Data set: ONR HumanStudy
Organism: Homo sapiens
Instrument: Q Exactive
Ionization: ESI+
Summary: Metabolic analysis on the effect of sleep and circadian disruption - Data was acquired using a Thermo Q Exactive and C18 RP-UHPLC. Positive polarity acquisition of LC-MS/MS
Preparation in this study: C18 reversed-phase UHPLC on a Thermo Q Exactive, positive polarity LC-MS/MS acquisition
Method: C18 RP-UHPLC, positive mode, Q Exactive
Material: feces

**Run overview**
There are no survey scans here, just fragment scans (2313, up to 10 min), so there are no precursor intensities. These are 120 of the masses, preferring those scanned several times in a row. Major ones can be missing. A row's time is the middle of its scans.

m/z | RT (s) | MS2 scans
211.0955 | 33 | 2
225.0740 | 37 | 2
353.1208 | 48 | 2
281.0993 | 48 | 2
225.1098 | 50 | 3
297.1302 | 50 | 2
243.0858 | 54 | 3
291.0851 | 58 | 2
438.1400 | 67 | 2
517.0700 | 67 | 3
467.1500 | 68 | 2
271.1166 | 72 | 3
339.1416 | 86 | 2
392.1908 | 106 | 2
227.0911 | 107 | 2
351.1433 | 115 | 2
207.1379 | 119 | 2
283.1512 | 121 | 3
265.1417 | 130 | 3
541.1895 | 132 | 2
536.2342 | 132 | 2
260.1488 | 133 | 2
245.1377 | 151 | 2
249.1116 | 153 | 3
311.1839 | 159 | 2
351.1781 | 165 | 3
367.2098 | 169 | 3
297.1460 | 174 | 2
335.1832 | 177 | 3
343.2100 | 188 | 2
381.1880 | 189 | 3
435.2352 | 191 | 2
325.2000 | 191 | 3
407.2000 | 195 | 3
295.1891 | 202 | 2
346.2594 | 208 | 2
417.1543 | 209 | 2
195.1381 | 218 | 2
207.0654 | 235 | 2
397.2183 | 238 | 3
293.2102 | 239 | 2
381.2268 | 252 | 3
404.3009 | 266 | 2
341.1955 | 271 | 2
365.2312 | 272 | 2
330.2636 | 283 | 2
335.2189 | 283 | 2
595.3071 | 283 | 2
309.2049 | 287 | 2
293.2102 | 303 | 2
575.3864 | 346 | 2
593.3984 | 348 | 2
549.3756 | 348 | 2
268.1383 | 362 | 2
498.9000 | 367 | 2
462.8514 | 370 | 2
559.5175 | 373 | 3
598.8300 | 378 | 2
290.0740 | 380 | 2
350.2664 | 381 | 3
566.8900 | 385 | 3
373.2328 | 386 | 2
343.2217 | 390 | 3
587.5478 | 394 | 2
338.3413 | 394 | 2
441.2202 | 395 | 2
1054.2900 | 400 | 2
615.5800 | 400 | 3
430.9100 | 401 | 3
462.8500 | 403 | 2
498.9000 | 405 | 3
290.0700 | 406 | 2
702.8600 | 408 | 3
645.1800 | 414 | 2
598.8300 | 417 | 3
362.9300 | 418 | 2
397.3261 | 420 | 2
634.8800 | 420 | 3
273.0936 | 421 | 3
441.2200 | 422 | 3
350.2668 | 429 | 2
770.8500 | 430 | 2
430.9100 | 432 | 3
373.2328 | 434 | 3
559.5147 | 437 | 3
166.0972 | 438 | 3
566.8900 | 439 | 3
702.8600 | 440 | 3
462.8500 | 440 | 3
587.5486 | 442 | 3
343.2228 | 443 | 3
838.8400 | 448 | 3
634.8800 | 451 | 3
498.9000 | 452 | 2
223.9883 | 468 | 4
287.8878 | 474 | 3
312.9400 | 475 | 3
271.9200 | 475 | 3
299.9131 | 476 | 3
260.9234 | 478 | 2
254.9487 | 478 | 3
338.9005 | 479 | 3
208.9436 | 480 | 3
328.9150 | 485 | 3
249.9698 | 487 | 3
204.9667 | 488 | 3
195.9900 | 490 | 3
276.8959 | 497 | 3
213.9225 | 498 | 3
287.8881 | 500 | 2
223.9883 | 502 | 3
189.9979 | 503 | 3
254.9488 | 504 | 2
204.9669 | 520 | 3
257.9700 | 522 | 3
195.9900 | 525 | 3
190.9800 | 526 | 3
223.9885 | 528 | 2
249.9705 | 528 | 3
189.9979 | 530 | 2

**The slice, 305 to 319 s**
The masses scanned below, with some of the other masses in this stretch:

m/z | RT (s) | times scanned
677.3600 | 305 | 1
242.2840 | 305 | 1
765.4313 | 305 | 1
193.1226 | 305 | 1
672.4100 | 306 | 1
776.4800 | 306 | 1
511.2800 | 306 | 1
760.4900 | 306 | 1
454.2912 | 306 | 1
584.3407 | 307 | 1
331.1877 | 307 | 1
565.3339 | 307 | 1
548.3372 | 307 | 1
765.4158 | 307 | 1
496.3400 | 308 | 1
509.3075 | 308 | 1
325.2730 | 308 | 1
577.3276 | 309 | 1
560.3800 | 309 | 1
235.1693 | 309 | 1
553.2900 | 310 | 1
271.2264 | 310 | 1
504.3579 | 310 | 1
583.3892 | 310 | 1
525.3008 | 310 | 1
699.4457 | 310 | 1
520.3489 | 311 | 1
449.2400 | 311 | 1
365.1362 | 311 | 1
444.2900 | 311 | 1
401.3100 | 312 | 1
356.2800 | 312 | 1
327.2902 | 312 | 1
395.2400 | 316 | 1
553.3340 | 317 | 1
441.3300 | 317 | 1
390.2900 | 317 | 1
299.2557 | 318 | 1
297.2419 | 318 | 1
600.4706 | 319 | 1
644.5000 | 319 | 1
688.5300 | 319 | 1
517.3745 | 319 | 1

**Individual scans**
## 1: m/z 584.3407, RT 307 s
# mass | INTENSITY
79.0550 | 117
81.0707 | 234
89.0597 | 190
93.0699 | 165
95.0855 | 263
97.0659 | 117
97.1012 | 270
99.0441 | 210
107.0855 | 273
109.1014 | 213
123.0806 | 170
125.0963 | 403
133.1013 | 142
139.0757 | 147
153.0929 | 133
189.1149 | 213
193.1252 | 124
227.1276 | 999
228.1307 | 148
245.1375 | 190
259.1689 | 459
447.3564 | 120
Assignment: Best ion formula, uncertain: C28H51NNaO10+. This ion alone may not settle the call.
Assigned peaks: 79.0550 = C6H7+ | 81.0707 = C6H9+ | 89.0597 = C4H9O2+ | 93.0699 = C7H9+ | 95.0855 = C7H11+ | 97.0659 = C6H9O+ | 97.1012 = C7H13+ | 99.0441 = C5H7O2+ | 107.0855 = C8H11+ | 109.1014 = C8H13+ | 133.1013 = C10H13+ | 139.0757 = C8H11O2+ | 227.1276 = C12H19O4+

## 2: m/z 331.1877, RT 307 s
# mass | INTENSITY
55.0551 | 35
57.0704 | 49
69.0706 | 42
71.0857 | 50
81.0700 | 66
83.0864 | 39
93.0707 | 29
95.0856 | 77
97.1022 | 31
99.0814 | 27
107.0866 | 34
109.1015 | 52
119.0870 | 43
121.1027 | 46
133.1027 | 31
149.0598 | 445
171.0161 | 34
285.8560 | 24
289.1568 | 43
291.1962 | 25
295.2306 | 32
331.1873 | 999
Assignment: Tentatively 2-(2-heptoxyethoxy)ethyl benzoate, CCCCCCCOCCOCCOC(=O)c1ccccc1 (C18H28O4, [M+Na]+). A better scan would help confirm this.
Assigned peaks: 55.0551 = C4H7+ | 57.0704 = C4H9+ | 69.0706 = C5H9+ | 71.0857 = C5H11+ | 81.0700 = C6H9+ | 83.0864 = C6H11+ | 93.0707 = C7H9+ | 95.0856 = C7H11+ | 97.1022 = C7H13+ | 99.0814 = C6H11O+ | 107.0866 = C8H11+ | 109.1015 = C8H13+ | 149.0598 = C9H9O2+ | 291.1962 = C18H27O3+ | 331.1873 = precursor
Ranked candidates for C18H28O4 [M+Na]+: 2-(2-heptoxyethoxy)ethyl benzoate, CCCCCCCOCCOCCOC(=O)c1ccccc1, p=0.51 | other, p=0.49

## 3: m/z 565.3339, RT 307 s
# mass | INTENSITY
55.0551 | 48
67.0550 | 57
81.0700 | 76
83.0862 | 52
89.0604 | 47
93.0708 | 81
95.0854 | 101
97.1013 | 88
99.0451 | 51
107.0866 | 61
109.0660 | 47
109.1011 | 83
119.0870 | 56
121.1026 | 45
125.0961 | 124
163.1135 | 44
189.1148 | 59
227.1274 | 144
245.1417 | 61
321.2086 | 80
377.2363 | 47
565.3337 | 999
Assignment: By mass alone: 109.1011 C8H13+, 109.0660 C7H9O+, 107.0866 C8H11+, 99.0451 C5H7O2+, 97.1013 C7H13+, 95.0854 C7H11+, 93.0708 C7H9+, 89.0604 C4H9O2+, 83.0862 C6H11+, 81.0700 C6H9+, 67.0550 C5H7+, 55.0551 C4H7+. Possible markers: 89.0604 (polyethylene glycol unit). Formula: undetermined. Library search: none.

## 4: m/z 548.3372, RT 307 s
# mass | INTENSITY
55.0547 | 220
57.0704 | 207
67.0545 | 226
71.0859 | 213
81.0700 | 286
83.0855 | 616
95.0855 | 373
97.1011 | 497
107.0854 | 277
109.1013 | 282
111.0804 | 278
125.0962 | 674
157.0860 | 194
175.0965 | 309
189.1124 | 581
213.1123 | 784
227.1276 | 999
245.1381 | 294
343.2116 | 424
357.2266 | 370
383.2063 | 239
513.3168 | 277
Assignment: Tentatively CCCCCCCC(=O)OCC(COC(=O)CCC(=O)OC(C)CC(=O)O)OC(=O)CCCCCCC or a related isomer (C27H46O10, [M+NH4]+).
Assigned peaks: 55.0547 = C4H7+ | 57.0704 = C4H9+ | 67.0545 = C5H7+ | 71.0859 = C5H11+ | 81.0700 = C6H9+ | 83.0855 = C6H11+ | 95.0855 = C7H11+ | 97.1011 = C7H13+ | 107.0854 = C8H11+ | 109.1013 = C8H13+ | 111.0804 = C7H11O+ | 157.0860 = C8H13O3+ | 175.0965 = C8H15O4+ | 189.1124 = C9H17O4+ | 213.1123 = C11H17O4+ | 227.1276 = C12H19O4+ | 245.1381 = C12H21O5+ | 343.2116 = C18H31O6+ | 357.2266 = C19H33O6+

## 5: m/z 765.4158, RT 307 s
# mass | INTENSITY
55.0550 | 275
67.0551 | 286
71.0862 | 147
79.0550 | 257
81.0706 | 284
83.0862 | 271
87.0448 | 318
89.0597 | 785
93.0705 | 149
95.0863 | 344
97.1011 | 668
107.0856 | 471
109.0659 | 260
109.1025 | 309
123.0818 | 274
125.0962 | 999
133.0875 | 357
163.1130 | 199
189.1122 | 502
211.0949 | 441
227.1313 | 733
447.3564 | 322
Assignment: By mass alone: 163.1130 C11H15O+, 109.0659 C7H9O+, 107.0856 C8H11+, 97.1011 C7H13+, 95.0863 C7H11+, 93.0705 C7H9+, 89.0597 C4H9O2+, 87.0448 C4H7O2+, 83.0862 C6H11+, 81.0706 C6H9+, 79.0550 C6H7+, 71.0862 C5H11+, 67.0551 C5H7+, 55.0550 C4H7+. Possible markers: 89.0597 (polyethylene glycol unit). Formula: undetermined. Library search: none.

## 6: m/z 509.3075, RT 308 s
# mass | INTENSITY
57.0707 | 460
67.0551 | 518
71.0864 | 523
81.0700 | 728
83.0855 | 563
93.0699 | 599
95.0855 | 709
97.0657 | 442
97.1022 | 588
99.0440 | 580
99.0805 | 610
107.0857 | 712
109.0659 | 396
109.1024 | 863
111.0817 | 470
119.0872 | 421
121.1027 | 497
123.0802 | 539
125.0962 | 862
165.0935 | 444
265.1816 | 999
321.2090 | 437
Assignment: Best ion formula, uncertain: C26H46NaO8+. This ion alone may not settle the call.
Assigned peaks: 57.0707 = C4H9+ | 67.0551 = C5H7+ | 71.0864 = C5H11+ | 81.0700 = C6H9+ | 83.0855 = C6H11+ | 93.0699 = C7H9+ | 95.0855 = C7H11+ | 97.0657 = C6H9O+ | 97.1022 = C7H13+ | 99.0440 = C5H7O2+ | 99.0805 = C6H11O+ | 107.0857 = C8H11+ | 109.0659 = C7H9O+ | 109.1024 = C8H13+ | 111.0817 = C7H11O+ | 265.1816 = C16H25O3+

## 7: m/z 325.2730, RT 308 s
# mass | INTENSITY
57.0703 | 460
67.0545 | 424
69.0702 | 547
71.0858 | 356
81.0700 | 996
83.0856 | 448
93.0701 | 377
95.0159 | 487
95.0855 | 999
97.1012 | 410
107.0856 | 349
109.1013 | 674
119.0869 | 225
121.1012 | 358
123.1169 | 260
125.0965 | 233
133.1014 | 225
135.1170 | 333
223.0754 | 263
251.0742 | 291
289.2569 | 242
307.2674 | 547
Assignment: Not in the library, but it fragments like FA 18:2;O offset by +28.0313 = +C2H4. Likely C20H36O3, observed as [M+H]+. Most simply C2H4 more (chain two carbons longer, or two methyls), position undetermined. The link is tentative.
Assigned peaks: 57.0703 = C4H9+ | 67.0545 = C5H7+ | 69.0702 = C5H9+ | 71.0858 = C5H11+ | 81.0700 = C6H9+ | 83.0856 = C6H11+ | 93.0701 = C7H9+ | 95.0855 = C7H11+ | 97.1012 = C7H13+ | 107.0856 = C8H11+ | 109.1013 = C8H13+ | 121.1012 = C9H13+ | 123.1169 = C9H15+ | 133.1014 = C10H13+ | 135.1170 = C10H15+

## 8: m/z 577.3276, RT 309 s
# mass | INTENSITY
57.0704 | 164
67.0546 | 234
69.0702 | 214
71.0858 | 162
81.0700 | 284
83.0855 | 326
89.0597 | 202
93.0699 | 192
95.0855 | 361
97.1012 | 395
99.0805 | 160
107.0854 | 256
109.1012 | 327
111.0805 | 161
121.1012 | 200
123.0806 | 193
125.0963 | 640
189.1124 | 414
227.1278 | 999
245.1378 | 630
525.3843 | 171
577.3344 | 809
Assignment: By mass alone: 121.1012 C9H13+, 109.1012 C8H13+, 107.0854 C8H11+, 97.1012 C7H13+, 95.0855 C7H11+, 93.0699 C7H9+, 89.0597 C4H9O2+, 83.0855 C6H11+, 81.0700 C6H9+, 71.0858 C5H11+, 69.0702 C5H9+, 67.0546 C5H7+, 57.0704 C4H9+. Possible markers: 89.0597 (polyethylene glycol unit). Formula candidates: C32H50O7P+, score 0.17. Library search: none.

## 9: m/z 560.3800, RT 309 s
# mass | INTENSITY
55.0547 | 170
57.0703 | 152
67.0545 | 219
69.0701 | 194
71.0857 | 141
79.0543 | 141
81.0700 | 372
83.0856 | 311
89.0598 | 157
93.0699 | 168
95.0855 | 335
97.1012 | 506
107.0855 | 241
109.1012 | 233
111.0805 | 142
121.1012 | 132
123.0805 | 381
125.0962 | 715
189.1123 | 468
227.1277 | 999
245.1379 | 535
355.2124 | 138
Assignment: By mass alone: 121.1012 C9H13+, 109.1012 C8H13+, 107.0855 C8H11+, 97.1012 C7H13+, 95.0855 C7H11+, 93.0699 C7H9+, 89.0598 C4H9O2+, 83.0856 C6H11+, 81.0700 C6H9+, 79.0543 C6H7+, 71.0857 C5H11+, 69.0701 C5H9+, 67.0545 C5H7+, 57.0703 C4H9+, 55.0547 C4H7+. Possible markers: 89.0598 (polyethylene glycol unit). Formula candidates: C29H54NO9+, score 0.36. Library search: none. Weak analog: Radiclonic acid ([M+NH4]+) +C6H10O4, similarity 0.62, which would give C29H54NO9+.

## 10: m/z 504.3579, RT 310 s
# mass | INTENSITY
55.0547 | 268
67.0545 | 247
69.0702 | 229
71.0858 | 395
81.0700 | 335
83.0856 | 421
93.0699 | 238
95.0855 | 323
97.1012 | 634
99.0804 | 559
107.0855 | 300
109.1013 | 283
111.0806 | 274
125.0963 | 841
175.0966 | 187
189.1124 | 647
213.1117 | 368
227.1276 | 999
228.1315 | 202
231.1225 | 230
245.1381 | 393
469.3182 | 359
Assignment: By mass alone: 109.1013 C8H13+, 107.0855 C8H11+, 97.1012 C7H13+, 95.0855 C7H11+, 93.0699 C7H9+, 83.0856 C6H11+, 81.0700 C6H9+, 71.0858 C5H11+, 69.0702 C5H9+, 67.0545 C5H7+, 55.0547 C4H7+. Formula: undetermined. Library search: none.

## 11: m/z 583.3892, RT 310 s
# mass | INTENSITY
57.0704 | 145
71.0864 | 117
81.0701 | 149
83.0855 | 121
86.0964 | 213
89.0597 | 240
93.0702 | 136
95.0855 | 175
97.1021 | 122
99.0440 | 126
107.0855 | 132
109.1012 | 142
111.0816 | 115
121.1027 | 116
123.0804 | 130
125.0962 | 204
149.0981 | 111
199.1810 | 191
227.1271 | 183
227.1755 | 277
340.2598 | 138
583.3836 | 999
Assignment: By mass alone: 111.0816 C7H11O+, 109.1012 C8H13+, 107.0855 C8H11+, 97.1021 C7H13+, 95.0855 C7H11+, 93.0702 C7H9+, 89.0597 C4H9O2+, 86.0964 C5H12N+, 83.0855 C6H11+, 81.0701 C6H9+, 71.0864 C5H11+, 57.0704 C4H9+. Possible markers: 89.0597 (polyethylene glycol unit), 86.0964 (leucine or isoleucine immonium). Formula: undetermined. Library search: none.

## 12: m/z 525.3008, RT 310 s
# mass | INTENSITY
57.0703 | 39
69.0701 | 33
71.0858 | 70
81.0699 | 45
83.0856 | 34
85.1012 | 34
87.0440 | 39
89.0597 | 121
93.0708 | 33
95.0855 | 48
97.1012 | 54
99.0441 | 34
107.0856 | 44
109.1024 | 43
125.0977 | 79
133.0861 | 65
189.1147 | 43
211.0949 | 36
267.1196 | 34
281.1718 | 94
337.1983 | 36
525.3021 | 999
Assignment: By mass alone: 109.1024 C8H13+, 107.0856 C8H11+, 97.1012 C7H13+, 95.0855 C7H11+, 93.0708 C7H9+, 89.0597 C4H9O2+, 87.0440 C4H7O2+, 85.1012 C6H13+, 83.0856 C6H11+, 81.0699 C6H9+, 71.0858 C5H11+, 69.0701 C5H9+, 57.0703 C4H9+. Possible markers: 89.0597 (polyethylene glycol unit). Formula: undetermined. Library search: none.

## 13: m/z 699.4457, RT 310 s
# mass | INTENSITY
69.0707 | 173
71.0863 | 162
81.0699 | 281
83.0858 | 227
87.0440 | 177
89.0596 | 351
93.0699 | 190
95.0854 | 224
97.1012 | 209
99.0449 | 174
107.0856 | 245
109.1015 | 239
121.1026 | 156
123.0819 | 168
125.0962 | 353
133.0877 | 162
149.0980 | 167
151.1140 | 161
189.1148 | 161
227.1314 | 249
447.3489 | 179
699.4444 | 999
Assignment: By mass alone: 109.1015 C8H13+, 107.0856 C8H11+, 99.0449 C5H7O2+, 97.1012 C7H13+, 95.0854 C7H11+, 93.0699 C7H9+, 89.0596 C4H9O2+, 87.0440 C4H7O2+, 83.0858 C6H11+, 81.0699 C6H9+, 71.0863 C5H11+, 69.0707 C5H9+. Possible markers: 89.0596 (polyethylene glycol unit). Formula: undetermined. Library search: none.

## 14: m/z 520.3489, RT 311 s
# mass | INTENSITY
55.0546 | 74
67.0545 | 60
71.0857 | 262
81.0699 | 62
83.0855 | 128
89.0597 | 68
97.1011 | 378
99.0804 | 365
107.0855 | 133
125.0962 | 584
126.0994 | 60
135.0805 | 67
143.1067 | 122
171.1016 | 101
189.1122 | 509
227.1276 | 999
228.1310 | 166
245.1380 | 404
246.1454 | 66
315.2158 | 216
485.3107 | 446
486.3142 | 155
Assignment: C26H50NO9+; most likely C26H46O9 as [M+NH4]+. No structure assigned.
Assigned peaks: 55.0546 = C4H7+ | 67.0545 = C5H7+ | 71.0857 = C5H11+ | 81.0699 = C6H9+ | 83.0855 = C6H11+ | 89.0597 = C4H9O2+ | 97.1011 = C7H13+ | 99.0804 = C6H11O+ | 107.0855 = C8H11+ | 135.0805 = C9H11O+ | 143.1067 = C8H15O2+ | 171.1016 = C9H15O3+ | 189.1122 = C9H17O4+ | 227.1276 = C12H19O4+ | 245.1380 = C12H21O5+ | 315.2158 = C17H31O5+ | 485.3107 = C26H45O8+

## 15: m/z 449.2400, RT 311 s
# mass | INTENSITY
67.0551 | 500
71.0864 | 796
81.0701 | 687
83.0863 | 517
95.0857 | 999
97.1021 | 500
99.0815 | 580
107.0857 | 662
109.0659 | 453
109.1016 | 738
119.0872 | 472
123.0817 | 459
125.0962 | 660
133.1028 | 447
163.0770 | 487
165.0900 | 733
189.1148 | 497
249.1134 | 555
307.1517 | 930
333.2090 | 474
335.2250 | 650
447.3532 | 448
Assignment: Best ion formula, uncertain: C22H33N4O6+. The call may need more than this one scan.
Assigned peaks: 67.0551 = C5H7+ | 71.0864 = C5H11+ | 81.0701 = C6H9+ | 83.0863 = C6H11+ | 95.0857 = C7H11+ | 97.1021 = C7H13+ | 99.0815 = C6H11O+ | 107.0857 = C8H11+ | 109.0659 = C7H9O+ | 109.1016 = C8H13+ | 165.0900 = C10H13O2+ | 249.1134 = C14H17O4+ | 333.2090 = C21H25N4+ | 335.2250 = C21H27N4+

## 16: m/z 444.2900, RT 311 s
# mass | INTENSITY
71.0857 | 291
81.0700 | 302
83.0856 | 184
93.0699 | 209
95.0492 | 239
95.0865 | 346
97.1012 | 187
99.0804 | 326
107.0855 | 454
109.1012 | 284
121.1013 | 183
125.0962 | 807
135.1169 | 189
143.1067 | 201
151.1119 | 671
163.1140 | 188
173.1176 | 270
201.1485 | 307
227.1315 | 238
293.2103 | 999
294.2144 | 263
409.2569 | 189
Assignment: By mass alone: 135.1169 C10H15+, 121.1013 C9H13+, 109.1012 C8H13+, 107.0855 C8H11+, 97.1012 C7H13+, 95.0865 C7H11+, 93.0699 C7H9+, 83.0856 C6H11+, 81.0700 C6H9+, 71.0857 C5H11+. Formula: undetermined. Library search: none.

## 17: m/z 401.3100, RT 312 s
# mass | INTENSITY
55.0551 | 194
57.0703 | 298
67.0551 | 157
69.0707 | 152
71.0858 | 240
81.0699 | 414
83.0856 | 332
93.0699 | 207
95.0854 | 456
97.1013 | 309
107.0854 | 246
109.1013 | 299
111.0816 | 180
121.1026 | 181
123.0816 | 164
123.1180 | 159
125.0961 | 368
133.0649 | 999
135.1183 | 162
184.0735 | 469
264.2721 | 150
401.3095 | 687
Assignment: By mass alone: 123.1180 C9H15+, 111.0816 C7H11O+, 109.1013 C8H13+, 107.0854 C8H11+, 97.1013 C7H13+, 95.0854 C7H11+, 93.0699 C7H9+, 83.0856 C6H11+, 81.0699 C6H9+, 71.0858 C5H11+, 69.0707 C5H9+, 67.0551 C5H7+, 57.0703 C4H9+, 55.0551 C4H7+. Formula: undetermined. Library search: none.

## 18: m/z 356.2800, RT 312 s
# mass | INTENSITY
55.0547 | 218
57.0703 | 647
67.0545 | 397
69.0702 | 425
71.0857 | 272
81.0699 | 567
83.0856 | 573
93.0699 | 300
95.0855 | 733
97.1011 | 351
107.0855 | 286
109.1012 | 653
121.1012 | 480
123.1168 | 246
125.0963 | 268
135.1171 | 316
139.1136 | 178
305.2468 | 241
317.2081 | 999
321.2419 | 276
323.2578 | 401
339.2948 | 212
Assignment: Best ion formula, uncertain: C20H38NO4+.
Assigned peaks: 55.0547 = C4H7+ | 57.0703 = C4H9+ | 67.0545 = C5H7+ | 69.0702 = C5H9+ | 71.0857 = C5H11+ | 81.0699 = C6H9+ | 83.0856 = C6H11+ | 93.0699 = C7H9+ | 95.0855 = C7H11+ | 97.1011 = C7H13+ | 107.0855 = C8H11+ | 109.1012 = C8H13+ | 121.1012 = C9H13+ | 123.1168 = C9H15+ | 135.1171 = C10H15+ | 321.2419 = C20H33O3+

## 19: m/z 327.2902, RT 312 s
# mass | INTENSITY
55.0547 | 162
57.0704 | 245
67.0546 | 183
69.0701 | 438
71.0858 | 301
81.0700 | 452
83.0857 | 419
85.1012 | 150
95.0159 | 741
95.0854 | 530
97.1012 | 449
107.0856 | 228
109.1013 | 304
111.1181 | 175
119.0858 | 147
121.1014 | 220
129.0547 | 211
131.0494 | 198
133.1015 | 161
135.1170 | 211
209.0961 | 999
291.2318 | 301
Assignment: By mass alone: 121.1014 C9H13+, 119.0858 C9H11+, 111.1181 C8H15+, 109.1013 C8H13+, 107.0856 C8H11+, 97.1012 C7H13+, 95.0854 C7H11+, 85.1012 C6H13+, 83.0857 C6H11+, 81.0700 C6H9+, 71.0858 C5H11+, 69.0701 C5H9+, 67.0546 C5H7+, 57.0704 C4H9+, 55.0547 C4H7+. Formula: undetermined. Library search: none.

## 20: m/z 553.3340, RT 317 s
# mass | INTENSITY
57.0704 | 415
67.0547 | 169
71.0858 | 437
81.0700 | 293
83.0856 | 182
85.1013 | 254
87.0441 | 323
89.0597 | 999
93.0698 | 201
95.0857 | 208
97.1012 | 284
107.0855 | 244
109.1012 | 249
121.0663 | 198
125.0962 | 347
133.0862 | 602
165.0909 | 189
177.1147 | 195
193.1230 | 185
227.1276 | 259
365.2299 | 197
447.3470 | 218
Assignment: Best ion formula, uncertain: C28H50NaO9+.
Assigned peaks: 57.0704 = C4H9+ | 67.0547 = C5H7+ | 71.0858 = C5H11+ | 81.0700 = C6H9+ | 83.0856 = C6H11+ | 85.1013 = C6H13+ | 87.0441 = C4H7O2+ | 89.0597 = C4H9O2+ | 93.0698 = C7H9+ | 95.0857 = C7H11+ | 97.1012 = C7H13+ | 107.0855 = C8H11+ | 109.1012 = C8H13+ | 133.0862 = C6H13O3+ | 165.0909 = C10H13O2+ | 193.1230 = C12H17O2+ | 227.1276 = C12H19O4+ | 447.3470 = C26H48NaO4+

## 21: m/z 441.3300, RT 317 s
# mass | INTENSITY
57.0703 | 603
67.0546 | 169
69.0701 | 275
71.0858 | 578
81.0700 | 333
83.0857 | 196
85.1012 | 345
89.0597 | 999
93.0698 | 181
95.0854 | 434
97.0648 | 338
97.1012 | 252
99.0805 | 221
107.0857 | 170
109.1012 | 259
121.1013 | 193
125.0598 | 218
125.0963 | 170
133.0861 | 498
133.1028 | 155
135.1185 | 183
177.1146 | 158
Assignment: By mass alone: 121.1013 C9H13+, 109.1012 C8H13+, 107.0857 C8H11+, 97.1012 C7H13+, 95.0854 C7H11+, 93.0698 C7H9+, 89.0597 C4H9O2+, 85.1012 C6H13+, 83.0857 C6H11+, 81.0700 C6H9+, 71.0858 C5H11+, 69.0701 C5H9+, 67.0546 C5H7+, 57.0703 C4H9+. Possible markers: 89.0597 (polyethylene glycol unit). Formula candidates: C24H45N2O5+, score 0.19. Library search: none.

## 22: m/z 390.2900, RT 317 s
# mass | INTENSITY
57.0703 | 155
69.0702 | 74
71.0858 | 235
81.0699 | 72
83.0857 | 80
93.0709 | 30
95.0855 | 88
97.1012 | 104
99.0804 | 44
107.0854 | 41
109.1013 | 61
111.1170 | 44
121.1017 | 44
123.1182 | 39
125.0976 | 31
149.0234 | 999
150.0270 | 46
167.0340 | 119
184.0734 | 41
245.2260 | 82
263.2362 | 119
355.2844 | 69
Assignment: By mass alone: 109.1013 C8H13+, 97.1012 C7H13+, 95.0855 C7H11+, 83.0857 C6H11+, 81.0699 C6H9+, 71.0858 C5H11+, 69.0702 C5H9+, 57.0703 C4H9+. Formula: undetermined. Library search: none.

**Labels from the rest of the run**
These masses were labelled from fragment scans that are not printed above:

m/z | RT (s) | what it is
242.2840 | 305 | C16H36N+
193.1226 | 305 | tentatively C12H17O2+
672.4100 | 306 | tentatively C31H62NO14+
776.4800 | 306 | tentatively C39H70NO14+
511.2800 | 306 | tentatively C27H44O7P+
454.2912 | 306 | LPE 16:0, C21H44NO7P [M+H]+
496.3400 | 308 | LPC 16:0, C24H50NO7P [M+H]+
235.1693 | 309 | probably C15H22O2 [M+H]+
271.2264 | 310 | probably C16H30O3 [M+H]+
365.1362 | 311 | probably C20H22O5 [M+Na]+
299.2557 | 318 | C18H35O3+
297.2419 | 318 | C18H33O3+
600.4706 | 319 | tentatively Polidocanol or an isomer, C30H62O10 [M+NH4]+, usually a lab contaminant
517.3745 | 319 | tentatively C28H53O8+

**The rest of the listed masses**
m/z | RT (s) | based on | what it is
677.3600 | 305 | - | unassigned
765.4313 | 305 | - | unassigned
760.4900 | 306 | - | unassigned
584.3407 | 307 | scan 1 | tentatively C28H51NNaO10+
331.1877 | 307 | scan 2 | tentatively 2-(2-heptoxyethoxy)ethyl benzoate, C18H28O4 [M+Na]+, usually a lab contaminant
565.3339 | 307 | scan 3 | unassigned
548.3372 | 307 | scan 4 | tentatively CCCCCCCC(=O)OCC(COC(=O)CCC(=O)OC(C)CC(=O)O)OC(=O)CCCCCCC or an isomer, C27H46O10 [M+NH4]+
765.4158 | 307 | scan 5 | unassigned
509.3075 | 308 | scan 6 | tentatively C26H46NaO8+
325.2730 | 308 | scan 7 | probably C20H36O3 [M+H]+
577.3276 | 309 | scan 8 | unassigned
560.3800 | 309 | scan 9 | unassigned
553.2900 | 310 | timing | probably [M+Na]+ of the molecule that gives 548.3372 (C27H46O10)
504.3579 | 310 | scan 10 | unassigned
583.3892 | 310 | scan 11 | unassigned
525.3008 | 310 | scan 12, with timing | probably [M+Na]+ of the molecule that gives 520.3489 (C26H46O9)
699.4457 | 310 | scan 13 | unassigned
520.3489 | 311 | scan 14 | probably C26H46O9 [M+NH4]+
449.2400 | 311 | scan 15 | tentatively C22H33N4O6+
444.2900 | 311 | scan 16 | unassigned
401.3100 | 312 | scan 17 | unassigned
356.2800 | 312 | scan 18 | tentatively C20H38NO4+
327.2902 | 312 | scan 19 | unassigned
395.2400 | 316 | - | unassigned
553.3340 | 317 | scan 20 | tentatively C28H50NaO9+
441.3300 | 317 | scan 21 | unassigned
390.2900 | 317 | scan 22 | unassigned
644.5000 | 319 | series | likely a PEG-type polymer or detergent, in a series with steps of C2H4O
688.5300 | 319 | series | likely a PEG-type polymer or detergent, in a series with steps of C2H4O

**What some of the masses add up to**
- At 307 s, 2 masses probably come from one molecule, tentatively CCCCCCCC(=O)OCC(COC(=O)CCC(=O)OC(C)CC(=O)O)OC(=O)CCCCCCC or an isomer (C27H46O10): 548.3372 [M+NH4]+ and 553.2900 [M+Na]+.
- At 311 s, 2 masses probably come from one molecule, C26H46O9: 520.3489 [M+NH4]+ and 525.3008 [M+Na]+.